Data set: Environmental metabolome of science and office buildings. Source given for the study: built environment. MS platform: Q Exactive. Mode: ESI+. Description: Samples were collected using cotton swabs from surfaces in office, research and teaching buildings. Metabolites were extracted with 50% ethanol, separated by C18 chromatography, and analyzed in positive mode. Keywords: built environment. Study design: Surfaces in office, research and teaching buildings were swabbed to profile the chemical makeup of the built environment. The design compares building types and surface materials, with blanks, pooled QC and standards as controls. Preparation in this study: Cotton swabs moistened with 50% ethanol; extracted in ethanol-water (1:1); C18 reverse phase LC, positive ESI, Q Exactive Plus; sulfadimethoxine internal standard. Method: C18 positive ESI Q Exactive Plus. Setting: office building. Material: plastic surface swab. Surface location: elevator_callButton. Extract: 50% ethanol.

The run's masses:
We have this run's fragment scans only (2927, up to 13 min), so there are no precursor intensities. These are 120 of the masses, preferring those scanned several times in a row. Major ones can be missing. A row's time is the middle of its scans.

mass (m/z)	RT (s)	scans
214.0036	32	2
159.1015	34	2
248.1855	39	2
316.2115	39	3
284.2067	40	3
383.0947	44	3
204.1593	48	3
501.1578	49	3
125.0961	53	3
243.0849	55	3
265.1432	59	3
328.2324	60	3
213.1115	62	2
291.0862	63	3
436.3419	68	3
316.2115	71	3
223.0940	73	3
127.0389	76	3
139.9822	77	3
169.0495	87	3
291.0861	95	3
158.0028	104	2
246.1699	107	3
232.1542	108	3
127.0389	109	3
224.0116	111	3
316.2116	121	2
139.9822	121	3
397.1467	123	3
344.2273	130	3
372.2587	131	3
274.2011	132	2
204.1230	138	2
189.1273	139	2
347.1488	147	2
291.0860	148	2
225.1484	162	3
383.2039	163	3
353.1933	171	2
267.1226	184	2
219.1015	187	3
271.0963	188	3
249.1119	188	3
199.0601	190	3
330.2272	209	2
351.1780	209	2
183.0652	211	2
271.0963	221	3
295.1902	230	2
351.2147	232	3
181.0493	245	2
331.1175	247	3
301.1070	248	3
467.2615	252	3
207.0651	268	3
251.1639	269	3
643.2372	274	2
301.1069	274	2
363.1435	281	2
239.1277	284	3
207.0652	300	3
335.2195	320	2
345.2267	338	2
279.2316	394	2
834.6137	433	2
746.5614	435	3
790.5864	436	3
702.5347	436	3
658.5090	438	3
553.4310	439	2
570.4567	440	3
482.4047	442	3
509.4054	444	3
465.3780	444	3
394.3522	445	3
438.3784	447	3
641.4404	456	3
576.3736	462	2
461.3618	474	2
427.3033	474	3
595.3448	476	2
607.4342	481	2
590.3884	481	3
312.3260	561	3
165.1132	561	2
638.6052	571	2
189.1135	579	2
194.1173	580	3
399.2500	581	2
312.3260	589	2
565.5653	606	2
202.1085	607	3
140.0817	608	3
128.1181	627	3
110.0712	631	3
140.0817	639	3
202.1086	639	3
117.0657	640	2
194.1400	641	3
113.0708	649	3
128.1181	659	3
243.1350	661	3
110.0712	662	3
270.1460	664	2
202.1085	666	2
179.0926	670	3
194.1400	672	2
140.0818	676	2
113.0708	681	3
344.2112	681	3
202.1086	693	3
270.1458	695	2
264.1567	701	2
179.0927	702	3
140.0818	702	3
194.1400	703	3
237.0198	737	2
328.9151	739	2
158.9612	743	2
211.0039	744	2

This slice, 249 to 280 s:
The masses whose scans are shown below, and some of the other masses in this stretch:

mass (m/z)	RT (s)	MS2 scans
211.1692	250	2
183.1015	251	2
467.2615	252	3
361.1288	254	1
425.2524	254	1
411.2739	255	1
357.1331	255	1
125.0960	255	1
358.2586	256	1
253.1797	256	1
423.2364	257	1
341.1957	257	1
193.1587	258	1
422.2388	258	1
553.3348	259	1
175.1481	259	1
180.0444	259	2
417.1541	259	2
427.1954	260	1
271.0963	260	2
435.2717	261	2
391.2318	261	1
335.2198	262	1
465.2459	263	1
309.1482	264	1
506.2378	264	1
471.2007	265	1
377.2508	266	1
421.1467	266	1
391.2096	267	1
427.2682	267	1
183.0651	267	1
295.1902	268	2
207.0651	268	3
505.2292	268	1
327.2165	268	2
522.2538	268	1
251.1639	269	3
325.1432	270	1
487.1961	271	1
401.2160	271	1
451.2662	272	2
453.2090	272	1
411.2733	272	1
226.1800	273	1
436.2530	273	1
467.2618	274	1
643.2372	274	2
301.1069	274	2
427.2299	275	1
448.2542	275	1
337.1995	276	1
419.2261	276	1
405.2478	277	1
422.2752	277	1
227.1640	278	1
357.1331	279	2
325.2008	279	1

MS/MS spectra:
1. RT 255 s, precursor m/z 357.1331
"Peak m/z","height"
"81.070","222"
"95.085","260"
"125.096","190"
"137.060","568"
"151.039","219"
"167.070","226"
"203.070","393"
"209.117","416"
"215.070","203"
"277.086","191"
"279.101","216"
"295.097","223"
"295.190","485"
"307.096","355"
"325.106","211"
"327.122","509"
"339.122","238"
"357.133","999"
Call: Composition C20H21O6+; not identified further. Estimated probability 1.00.
Chance of each structure for C20H20O6 [M+H]+: 0.11 Balanophonin, COc1cc(C2Oc3c(OC)cc(C=CC=O)cc3C2CO)ccc1O; 0.89 none of these
Annotated peaks: m/z 357.133 precursor; m/z 339.122 C20H19O5+ loss of H2O; m/z 327.122 C19H19O5+ loss of CH2O; m/z 325.106 C19H17O5+ loss of CH4O; m/z 307.096 C19H15O4+; m/z 295.097 C18H15O4+ loss of C2H6O2; m/z 279.101 C18H15O3+ loss of C2H6O3; m/z 277.086 C18H13O3+; m/z 215.070 C13H11O3+; m/z 209.117 C12H17O3+; m/z 203.070 C12H11O3+; m/z 167.070 C9H11O3+; m/z 151.039 C8H7O3+; m/z 137.060 C8H9O2+; m/z 95.085 C7H11+; m/z 81.070 C6H9+

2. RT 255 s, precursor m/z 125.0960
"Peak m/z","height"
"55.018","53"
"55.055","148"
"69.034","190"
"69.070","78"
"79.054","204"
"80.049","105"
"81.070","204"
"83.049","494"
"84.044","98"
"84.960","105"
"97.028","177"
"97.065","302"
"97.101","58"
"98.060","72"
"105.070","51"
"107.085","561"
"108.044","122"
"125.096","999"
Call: Composition C8H13O+; not identified further. Estimated probability 1.00.
Annotated peaks: m/z 107.085 C8H11+ loss of H2O; m/z 97.101 C7H13+ loss of CO; m/z 97.065 C6H9O+ loss of C2H4; m/z 83.049 C5H7O+ loss of C3H6; m/z 81.070 C6H9+ loss of C2H4O; m/z 79.054 C6H7+ loss of C2H6O; m/z 69.070 C5H9+ loss of C3H4O; m/z 69.034 C4H5O+ loss of C4H8; m/z 55.055 C4H7+ loss of C4H6O; m/z 55.018 C3H3O+ loss of C5H10

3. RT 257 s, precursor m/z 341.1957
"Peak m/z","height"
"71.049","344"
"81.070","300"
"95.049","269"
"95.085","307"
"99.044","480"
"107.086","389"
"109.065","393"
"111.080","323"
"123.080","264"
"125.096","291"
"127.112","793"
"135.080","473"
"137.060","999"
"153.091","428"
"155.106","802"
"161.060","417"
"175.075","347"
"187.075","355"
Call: Composition C18H29O6+; not identified further. Estimated probability 0.94.
Annotated peaks: m/z 187.075 C12H11O2+; m/z 175.075 C11H11O2+; m/z 161.060 C10H9O2+; m/z 155.106 C9H15O2+; m/z 153.091 C9H13O2+; m/z 137.060 C8H9O2+; m/z 135.080 C9H11O+; m/z 127.112 C8H15O+; m/z 123.080 C8H11O+; m/z 111.080 C7H11O+; m/z 109.065 C7H9O+; m/z 107.086 C8H11+; m/z 99.044 C5H7O2+; m/z 95.085 C7H11+; m/z 95.049 C6H7O+; m/z 81.070 C6H9+; m/z 71.049 C4H7O+

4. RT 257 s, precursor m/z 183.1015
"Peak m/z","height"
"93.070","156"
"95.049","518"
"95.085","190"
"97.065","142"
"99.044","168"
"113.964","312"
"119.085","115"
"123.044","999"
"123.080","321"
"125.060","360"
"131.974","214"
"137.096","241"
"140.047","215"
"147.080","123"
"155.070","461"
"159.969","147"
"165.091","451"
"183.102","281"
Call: Composition C10H15O3+; not identified further. Estimated probability 1.00.
Annotated peaks: m/z 183.102 precursor; m/z 165.091 C10H13O2+ loss of H2O; m/z 155.070 C8H11O3+ loss of C2H4; m/z 147.080 C10H11O+ loss of 2 H2O; m/z 140.047 C7H8O3+•; m/z 137.096 C9H13O+ loss of CH2O2; m/z 125.060 C7H9O2+ loss of C3H6O; m/z 123.080 C8H11O+ loss of C2H4O2; m/z 123.044 C7H7O2+ loss of C3H8O; m/z 119.085 C9H11+ loss of CH2O2 + H2O; m/z 99.044 C5H7O2+ loss of C5H8O; m/z 97.065 C6H9O+ loss of C4H6O2; m/z 95.085 C7H11+ loss of C3H4O3; m/z 95.049 C6H7O+ loss of C4H8O2; m/z 93.070 C7H9+ loss of C3H6O3

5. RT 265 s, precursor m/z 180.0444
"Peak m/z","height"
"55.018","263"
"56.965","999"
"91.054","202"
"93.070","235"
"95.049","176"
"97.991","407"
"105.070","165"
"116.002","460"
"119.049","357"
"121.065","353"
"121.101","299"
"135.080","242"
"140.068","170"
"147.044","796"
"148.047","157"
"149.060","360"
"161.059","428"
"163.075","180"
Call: Likely calcium adduct ion: CaC6H10N3O+. Estimated probability 0.69.

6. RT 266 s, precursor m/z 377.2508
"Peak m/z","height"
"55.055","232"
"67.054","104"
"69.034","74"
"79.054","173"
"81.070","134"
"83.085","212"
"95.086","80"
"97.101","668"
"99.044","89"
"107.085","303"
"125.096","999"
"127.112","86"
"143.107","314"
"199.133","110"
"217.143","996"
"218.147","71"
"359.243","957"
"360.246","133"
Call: By mass alone: 143.107 C8H15O2+, 127.112 C8H15O+, 107.085 C8H11+, 99.044 C5H7O2+, 97.101 C7H13+, 95.086 C7H11+, 83.085 C6H11+, 81.070 C6H9+, 79.054 C6H7+, 69.034 C4H5O+, 67.054 C5H7+, 55.055 C4H7+.

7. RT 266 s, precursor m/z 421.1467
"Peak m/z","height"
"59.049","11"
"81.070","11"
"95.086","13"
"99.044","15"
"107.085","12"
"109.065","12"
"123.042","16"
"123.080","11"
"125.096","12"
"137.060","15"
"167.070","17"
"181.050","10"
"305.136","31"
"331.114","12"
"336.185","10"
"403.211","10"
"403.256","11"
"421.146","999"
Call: Ion C19H26NaO9+, likely [M+Na]+ of C19H26O9; structure open. Estimated probability 0.80.
Annotated peaks: m/z 421.146 precursor; m/z 331.114 C16H20NaO6+ loss of C3H6O3; m/z 305.136 C15H22NaO5+; m/z 181.050 C9H9O4+; m/z 167.070 C9H11O3+; m/z 137.060 C8H9O2+; m/z 123.080 C8H11O+; m/z 123.042 C5H8NaO2+; m/z 109.065 C7H9O+; m/z 107.085 C8H11+; m/z 99.044 C5H7O2+; m/z 95.086 C7H11+; m/z 81.070 C6H9+; m/z 59.049 C3H7O+

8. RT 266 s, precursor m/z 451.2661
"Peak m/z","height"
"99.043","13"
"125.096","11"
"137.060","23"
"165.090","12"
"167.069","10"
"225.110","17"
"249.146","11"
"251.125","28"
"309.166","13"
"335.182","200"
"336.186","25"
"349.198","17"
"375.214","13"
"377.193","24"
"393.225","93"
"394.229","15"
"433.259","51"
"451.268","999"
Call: Best ion formula, uncertain: C23H40NaO7+. A better scan would help confirm this. Estimated probability 0.74.
Annotated peaks: m/z 451.268 precursor; m/z 393.225 C20H34NaO6+ loss of C3H6O; m/z 377.193 C19H30NaO6+ loss of C4H10O; m/z 375.214 C20H32NaO5+ loss of C3H8O2; m/z 349.198 C18H30NaO5+; m/z 335.182 C17H28NaO5+; m/z 309.166 C15H26NaO5+; m/z 251.125 C12H20NaO4+; m/z 249.146 C13H22NaO3+; m/z 225.110 C10H18NaO4+; m/z 137.060 C8H9O2+

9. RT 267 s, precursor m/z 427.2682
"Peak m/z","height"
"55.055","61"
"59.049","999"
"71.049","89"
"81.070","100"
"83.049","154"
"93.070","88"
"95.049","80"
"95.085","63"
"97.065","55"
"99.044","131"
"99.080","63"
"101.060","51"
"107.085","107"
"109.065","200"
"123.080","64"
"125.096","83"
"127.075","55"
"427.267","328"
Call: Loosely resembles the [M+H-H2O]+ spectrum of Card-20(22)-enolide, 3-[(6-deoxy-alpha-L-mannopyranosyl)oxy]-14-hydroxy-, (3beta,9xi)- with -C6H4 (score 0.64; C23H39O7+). Formula candidates: C23H39O7+, score 0.85. If C23H39O7+: peaks explained: 127.075 C7H11O2+, 123.080 C8H11O+, 109.065 C7H9O+, 107.085 C8H11+, 101.060 C5H9O2+, 99.080 C6H11O+, 99.044 C5H7O2+, 97.065 C6H9O+, 95.085 C7H11+, 95.049 C6H7O+, 93.070 C7H9+, 83.049 C5H7O+, 81.070 C6H9+, 71.049 C4H7O+, 59.049 C3H7O+, 55.055 C4H7+.

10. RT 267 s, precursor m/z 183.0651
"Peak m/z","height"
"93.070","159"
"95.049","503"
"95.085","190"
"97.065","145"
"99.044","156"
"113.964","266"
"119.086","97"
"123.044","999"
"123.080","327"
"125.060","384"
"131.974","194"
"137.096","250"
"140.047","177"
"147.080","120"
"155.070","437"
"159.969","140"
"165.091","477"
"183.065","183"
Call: Tentatively Syringaldehyde, COc1cc(C=O)cc(OC)c1O or a related isomer (C9H10O4, [M+H]+). Estimated probability 0.55.
Chance of each structure for C9H10O4 [M+H]+: 0.34 Syringaldehyde, COc1cc(C=O)cc(OC)c1O; 0.04 4-Hydroxy-2,6-dimethoxybenzaldehyde, COc1cc(O)cc(OC)c1C=O; 0.62 none of these
Annotated peaks: m/z 183.065 precursor; m/z 155.070 C8H11O3+ loss of CO; m/z 140.047 C7H8O3+•; m/z 125.060 C7H9O2+ loss of C2H2O2; m/z 123.044 C7H7O2+ loss of C2H4O2; m/z 99.044 C5H7O2+ loss of C4H4O2; m/z 97.065 C6H9O+ loss of C3H2O3; m/z 95.085 C7H11+ loss of C2O4; m/z 95.049 C6H7O+ loss of C3H4O3; m/z 93.070 C7H9+ loss of C2H2O4

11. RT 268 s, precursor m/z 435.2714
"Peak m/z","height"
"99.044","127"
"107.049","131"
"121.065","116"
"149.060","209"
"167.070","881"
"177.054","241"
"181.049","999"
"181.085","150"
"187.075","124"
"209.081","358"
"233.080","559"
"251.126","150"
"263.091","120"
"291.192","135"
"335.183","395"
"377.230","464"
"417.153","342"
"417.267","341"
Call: By mass alone: 121.065 C8H9O+, 107.049 C7H7O+, 99.044 C5H7O2+.

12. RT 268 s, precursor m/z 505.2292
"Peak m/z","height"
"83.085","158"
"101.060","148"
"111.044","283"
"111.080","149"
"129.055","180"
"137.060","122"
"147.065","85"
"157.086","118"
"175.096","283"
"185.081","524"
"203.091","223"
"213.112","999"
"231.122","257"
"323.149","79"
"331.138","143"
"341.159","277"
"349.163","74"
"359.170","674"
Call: Best ion formula, uncertain: C23H37O12+.
Annotated peaks: m/z 359.170 C17H27O8+; m/z 341.159 C17H25O7+; m/z 331.138 C15H23O8+; m/z 323.149 C17H23O6+; m/z 231.122 C11H19O5+; m/z 213.112 C11H17O4+; m/z 203.091 C9H15O5+; m/z 185.081 C9H13O4+; m/z 175.096 C8H15O4+; m/z 157.086 C8H13O3+; m/z 147.065 C6H11O4+; m/z 137.060 C8H9O2+; m/z 129.055 C6H9O3+; m/z 111.080 C7H11O+; m/z 111.044 C6H7O2+; m/z 101.060 C5H9O2+; m/z 83.085 C6H11+

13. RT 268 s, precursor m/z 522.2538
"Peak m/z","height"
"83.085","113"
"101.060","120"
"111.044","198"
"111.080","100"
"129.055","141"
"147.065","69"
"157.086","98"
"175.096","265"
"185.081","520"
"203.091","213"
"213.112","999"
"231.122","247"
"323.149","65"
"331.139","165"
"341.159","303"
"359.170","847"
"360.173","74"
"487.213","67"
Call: Best ion formula, uncertain: C23H40NO12+.
Annotated peaks: m/z 359.170 C17H27O8+; m/z 341.159 C17H25O7+; m/z 331.139 C15H23O8+; m/z 231.122 C11H19O5+; m/z 213.112 C11H17O4+; m/z 203.091 C9H15O5+; m/z 185.081 C9H13O4+; m/z 175.096 C8H15O4+; m/z 157.086 C8H13O3+; m/z 147.065 C6H11O4+; m/z 129.055 C6H9O3+; m/z 111.080 C7H11O+; m/z 111.044 C6H7O2+; m/z 101.060 C5H9O2+; m/z 83.085 C6H11+

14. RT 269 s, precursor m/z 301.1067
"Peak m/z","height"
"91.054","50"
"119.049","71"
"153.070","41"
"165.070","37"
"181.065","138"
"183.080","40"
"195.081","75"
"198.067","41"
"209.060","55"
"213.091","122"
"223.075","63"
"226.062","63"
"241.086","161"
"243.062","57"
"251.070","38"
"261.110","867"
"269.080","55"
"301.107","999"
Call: Composition C17H17O5+; not identified further.

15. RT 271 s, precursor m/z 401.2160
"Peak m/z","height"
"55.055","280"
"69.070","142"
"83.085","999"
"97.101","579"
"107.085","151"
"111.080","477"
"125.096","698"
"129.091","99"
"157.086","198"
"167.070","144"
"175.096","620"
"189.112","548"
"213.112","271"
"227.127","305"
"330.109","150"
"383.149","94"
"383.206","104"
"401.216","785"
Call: Best ion formula, uncertain: C20H33O8+. Estimated probability 0.70.
Annotated peaks: m/z 401.216 precursor; m/z 383.206 C20H31O7+ loss of H2O; m/z 227.127 C12H19O4+; m/z 213.112 C11H17O4+; m/z 189.112 C9H17O4+; m/z 175.096 C8H15O4+; m/z 167.070 C9H11O3+; m/z 157.086 C8H13O3+; m/z 129.091 C7H13O2+; m/z 111.080 C7H11O+; m/z 107.085 C8H11+; m/z 97.101 C7H13+; m/z 83.085 C6H11+; m/z 69.070 C5H9+; m/z 55.055 C4H7+

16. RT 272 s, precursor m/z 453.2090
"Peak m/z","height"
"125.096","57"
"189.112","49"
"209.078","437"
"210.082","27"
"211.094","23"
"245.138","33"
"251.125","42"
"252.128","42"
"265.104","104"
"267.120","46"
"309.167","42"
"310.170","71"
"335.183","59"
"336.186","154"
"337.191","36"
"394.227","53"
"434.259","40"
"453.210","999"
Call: Best ion formula, uncertain: C21H34NaO9+. Estimated probability 0.61.
Annotated peaks: m/z 453.210 precursor; m/z 335.183 C17H28NaO5+; m/z 309.167 C15H26NaO5+; m/z 267.120 C12H20NaO5+; m/z 265.104 C12H18NaO5+; m/z 251.125 C12H20NaO4+; m/z 245.138 C12H21O5+; m/z 211.094 C9H16NaO4+; m/z 209.078 C9H14NaO4+; m/z 189.112 C9H17O4+

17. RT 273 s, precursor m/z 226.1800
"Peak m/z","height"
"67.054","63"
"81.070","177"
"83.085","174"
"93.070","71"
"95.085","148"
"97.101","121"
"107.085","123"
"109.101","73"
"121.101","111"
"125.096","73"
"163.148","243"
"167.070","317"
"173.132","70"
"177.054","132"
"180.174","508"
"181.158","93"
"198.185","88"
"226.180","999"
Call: Best ion formula, uncertain: C13H24NO2+. Estimated probability 0.81.
Annotated peaks: m/z 226.180 precursor; m/z 198.185 C12H24NO+ loss of CO; m/z 181.158 C12H21O+ loss of CH3NO; m/z 180.174 C12H22N+ loss of CH2O2; m/z 173.132 C13H17+ loss of 2 H2O + NH3; m/z 163.148 C12H19+ loss of CH5NO2; m/z 121.101 C9H13+; m/z 109.101 C8H13+; m/z 107.085 C8H11+; m/z 97.101 C7H13+; m/z 95.085 C7H11+; m/z 93.070 C7H9+; m/z 83.085 C6H11+; m/z 81.070 C6H9+; m/z 67.054 C5H7+

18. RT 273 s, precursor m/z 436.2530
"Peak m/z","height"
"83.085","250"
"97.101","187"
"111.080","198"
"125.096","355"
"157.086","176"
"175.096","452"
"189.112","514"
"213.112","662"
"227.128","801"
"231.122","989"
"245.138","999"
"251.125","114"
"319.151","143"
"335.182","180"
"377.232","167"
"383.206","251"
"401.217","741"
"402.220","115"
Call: Best ion formula, uncertain: C20H38NO9+.
Annotated peaks: m/z 401.217 C20H33O8+ loss of H2O + NH3; m/z 383.206 C20H31O7+ loss of 2 H2O + NH3; m/z 245.138 C12H21O5+; m/z 231.122 C11H19O5+; m/z 227.128 C12H19O4+; m/z 213.112 C11H17O4+; m/z 189.112 C9H17O4+; m/z 175.096 C8H15O4+; m/z 157.086 C8H13O3+; m/z 111.080 C7H11O+; m/z 97.101 C7H13+; m/z 83.085 C6H11+

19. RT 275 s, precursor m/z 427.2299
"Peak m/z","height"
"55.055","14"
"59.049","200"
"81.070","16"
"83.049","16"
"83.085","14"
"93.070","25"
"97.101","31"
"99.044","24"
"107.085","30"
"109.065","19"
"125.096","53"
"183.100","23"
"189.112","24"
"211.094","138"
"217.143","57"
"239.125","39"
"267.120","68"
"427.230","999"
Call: Best ion formula, uncertain: C20H36NaO8+.
Annotated peaks: m/z 427.230 precursor; m/z 267.120 C12H20NaO5+; m/z 239.125 C11H20NaO4+; m/z 217.143 C11H21O4+; m/z 211.094 C9H16NaO4+; m/z 189.112 C9H17O4+; m/z 109.065 C7H9O+; m/z 107.085 C8H11+; m/z 99.044 C5H7O2+; m/z 97.101 C7H13+; m/z 93.070 C7H9+; m/z 83.085 C6H11+; m/z 83.049 C5H7O+; m/z 81.070 C6H9+; m/z 59.049 C3H7O+; m/z 55.055 C4H7+

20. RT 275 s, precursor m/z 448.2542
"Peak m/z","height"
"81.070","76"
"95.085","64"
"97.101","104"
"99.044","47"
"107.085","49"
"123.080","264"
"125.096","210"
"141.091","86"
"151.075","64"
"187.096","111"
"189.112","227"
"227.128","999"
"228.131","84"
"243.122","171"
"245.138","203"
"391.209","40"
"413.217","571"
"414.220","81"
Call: Best ion formula, uncertain: C21H38NO9+.
Annotated peaks: m/z 413.217 C21H33O8+ loss of H2O + NH3; m/z 245.138 C12H21O5+; m/z 243.122 C12H19O5+; m/z 227.128 C12H19O4+; m/z 189.112 C9H17O4+; m/z 187.096 C9H15O4+; m/z 151.075 C9H11O2+; m/z 141.091 C8H13O2+; m/z 123.080 C8H11O+; m/z 107.085 C8H11+; m/z 99.044 C5H7O2+; m/z 97.101 C7H13+; m/z 95.085 C7H11+; m/z 81.070 C6H9+

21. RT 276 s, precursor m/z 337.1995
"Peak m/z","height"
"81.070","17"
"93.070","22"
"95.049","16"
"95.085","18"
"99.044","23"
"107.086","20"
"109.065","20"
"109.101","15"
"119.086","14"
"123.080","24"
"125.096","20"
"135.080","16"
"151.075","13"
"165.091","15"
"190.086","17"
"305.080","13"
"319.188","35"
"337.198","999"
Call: Mass differences fit H2O to 319.188. By mass alone: 135.080 C9H11O+, 123.080 C8H11O+, 119.086 C9H11+, 109.101 C8H13+, 109.065 C7H9O+, 107.086 C8H11+, 99.044 C5H7O2+, 95.085 C7H11+, 95.049 C6H7O+, 93.070 C7H9+, 81.070 C6H9+.

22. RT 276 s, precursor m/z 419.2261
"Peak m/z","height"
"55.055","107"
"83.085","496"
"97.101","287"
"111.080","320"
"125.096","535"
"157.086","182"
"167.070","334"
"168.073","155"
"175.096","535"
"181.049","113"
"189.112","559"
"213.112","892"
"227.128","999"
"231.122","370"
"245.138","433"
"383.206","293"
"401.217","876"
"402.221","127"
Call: Best ion formula, uncertain: C20H35O9+.
Annotated peaks: m/z 401.217 C20H33O8+ loss of H2O; m/z 383.206 C20H31O7+ loss of 2 H2O; m/z 245.138 C12H21O5+; m/z 231.122 C11H19O5+; m/z 227.128 C12H19O4+; m/z 213.112 C11H17O4+; m/z 189.112 C9H17O4+; m/z 181.049 C9H9O4+; m/z 175.096 C8H15O4+; m/z 167.070 C9H11O3+; m/z 157.086 C8H13O3+; m/z 111.080 C7H11O+; m/z 97.101 C7H13+; m/z 83.085 C6H11+; m/z 55.055 C4H7+

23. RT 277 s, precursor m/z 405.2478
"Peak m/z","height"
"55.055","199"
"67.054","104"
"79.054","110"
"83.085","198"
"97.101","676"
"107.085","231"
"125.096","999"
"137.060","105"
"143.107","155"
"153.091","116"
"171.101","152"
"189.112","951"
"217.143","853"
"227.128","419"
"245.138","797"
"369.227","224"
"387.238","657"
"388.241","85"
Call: Best ion formula, uncertain: C20H37O8+.
Annotated peaks: m/z 387.238 C20H35O7+ loss of H2O; m/z 369.227 C20H33O6+ loss of 2 H2O; m/z 245.138 C12H21O5+; m/z 227.128 C12H19O4+; m/z 217.143 C11H21O4+; m/z 189.112 C9H17O4+; m/z 171.101 C9H15O3+; m/z 153.091 C9H13O2+; m/z 143.107 C8H15O2+; m/z 137.060 C8H9O2+; m/z 107.085 C8H11+; m/z 97.101 C7H13+; m/z 83.085 C6H11+; m/z 79.054 C6H7+; m/z 67.054 C5H7+; m/z 55.055 C4H7+

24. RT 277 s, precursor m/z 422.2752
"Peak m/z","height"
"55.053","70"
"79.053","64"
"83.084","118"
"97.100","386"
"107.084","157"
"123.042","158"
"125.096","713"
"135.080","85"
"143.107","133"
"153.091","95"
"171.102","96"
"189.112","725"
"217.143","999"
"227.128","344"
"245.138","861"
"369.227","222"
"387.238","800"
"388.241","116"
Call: Best ion formula, uncertain: C20H40NO8+.
Annotated peaks: m/z 387.238 C20H35O7+ loss of H2O + NH3; m/z 369.227 C20H33O6+ loss of 2 H2O + NH3; m/z 245.138 C12H21O5+; m/z 227.128 C12H19O4+; m/z 217.143 C11H21O4+; m/z 189.112 C9H17O4+; m/z 171.102 C9H15O3+; m/z 153.091 C9H13O2+; m/z 143.107 C8H15O2+; m/z 135.080 C9H11O+; m/z 55.053 C4H7+

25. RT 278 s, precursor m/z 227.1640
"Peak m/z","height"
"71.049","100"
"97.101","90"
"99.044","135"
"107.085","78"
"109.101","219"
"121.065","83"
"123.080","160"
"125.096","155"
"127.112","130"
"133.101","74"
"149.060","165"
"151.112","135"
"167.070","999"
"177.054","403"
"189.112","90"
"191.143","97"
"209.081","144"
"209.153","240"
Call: Ion C13H23O3+, likely [M+H]+ of C13H22O3; structure open. Much of the strong signal is not assigned to this ion.

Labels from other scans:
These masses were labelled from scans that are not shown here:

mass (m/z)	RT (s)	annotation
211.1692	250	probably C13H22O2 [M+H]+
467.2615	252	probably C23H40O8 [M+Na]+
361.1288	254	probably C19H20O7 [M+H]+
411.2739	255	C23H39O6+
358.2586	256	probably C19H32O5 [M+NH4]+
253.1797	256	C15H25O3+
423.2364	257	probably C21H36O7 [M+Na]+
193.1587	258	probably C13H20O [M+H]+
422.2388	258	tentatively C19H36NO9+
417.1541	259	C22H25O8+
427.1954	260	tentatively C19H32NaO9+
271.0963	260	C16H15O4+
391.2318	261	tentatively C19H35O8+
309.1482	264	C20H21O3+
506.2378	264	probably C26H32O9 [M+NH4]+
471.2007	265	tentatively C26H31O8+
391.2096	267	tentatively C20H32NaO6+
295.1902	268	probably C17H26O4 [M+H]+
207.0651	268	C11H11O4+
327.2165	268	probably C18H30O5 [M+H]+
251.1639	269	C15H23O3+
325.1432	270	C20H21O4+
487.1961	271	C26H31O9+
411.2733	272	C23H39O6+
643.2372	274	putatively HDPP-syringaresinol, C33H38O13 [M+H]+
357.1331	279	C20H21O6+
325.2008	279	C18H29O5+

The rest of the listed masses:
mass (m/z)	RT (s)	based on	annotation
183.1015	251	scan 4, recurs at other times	C10H15O3+ (perhaps background, or a peak's tail)
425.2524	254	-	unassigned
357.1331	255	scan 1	C20H21O6+
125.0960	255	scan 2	C8H13O+
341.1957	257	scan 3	C18H29O6+
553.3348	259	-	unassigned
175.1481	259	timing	probably [M+H-H2O]+ of the molecule that gives 193.1587 (C13H20O)
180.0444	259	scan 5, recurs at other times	probably a calcium adduct ion (perhaps background, or a peak's tail)
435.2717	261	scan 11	unassigned
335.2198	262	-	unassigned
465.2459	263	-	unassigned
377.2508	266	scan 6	unassigned
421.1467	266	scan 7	probably C19H26O9 [M+Na]+
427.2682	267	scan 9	unassigned
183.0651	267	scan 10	tentatively Syringaldehyde or an isomer, C9H10O4 [M+H]+
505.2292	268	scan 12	tentatively C23H37O12+
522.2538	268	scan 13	tentatively C23H40NO12+
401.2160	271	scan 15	tentatively C20H33O8+
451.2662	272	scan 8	tentatively C23H40NaO7+
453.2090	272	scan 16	tentatively C21H34NaO9+
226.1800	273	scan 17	tentatively C13H24NO2+
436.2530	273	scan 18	tentatively C20H38NO9+
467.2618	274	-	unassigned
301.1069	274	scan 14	probably C17H17O5+
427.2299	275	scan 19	tentatively C20H36NaO8+
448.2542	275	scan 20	tentatively C21H38NO9+
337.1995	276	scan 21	unassigned
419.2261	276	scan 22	tentatively C20H35O9+
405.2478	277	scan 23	tentatively C20H37O8+
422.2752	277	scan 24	tentatively C20H40NO8+
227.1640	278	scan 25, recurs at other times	probably C13H22O3 [M+H]+ (the spectrum may be mixed) (perhaps background, or a peak's tail)

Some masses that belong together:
- At 258 s, 2 masses probably come from one molecule, C13H20O: 193.1587 [M+H]+ and 175.1481 [M+H-H2O]+.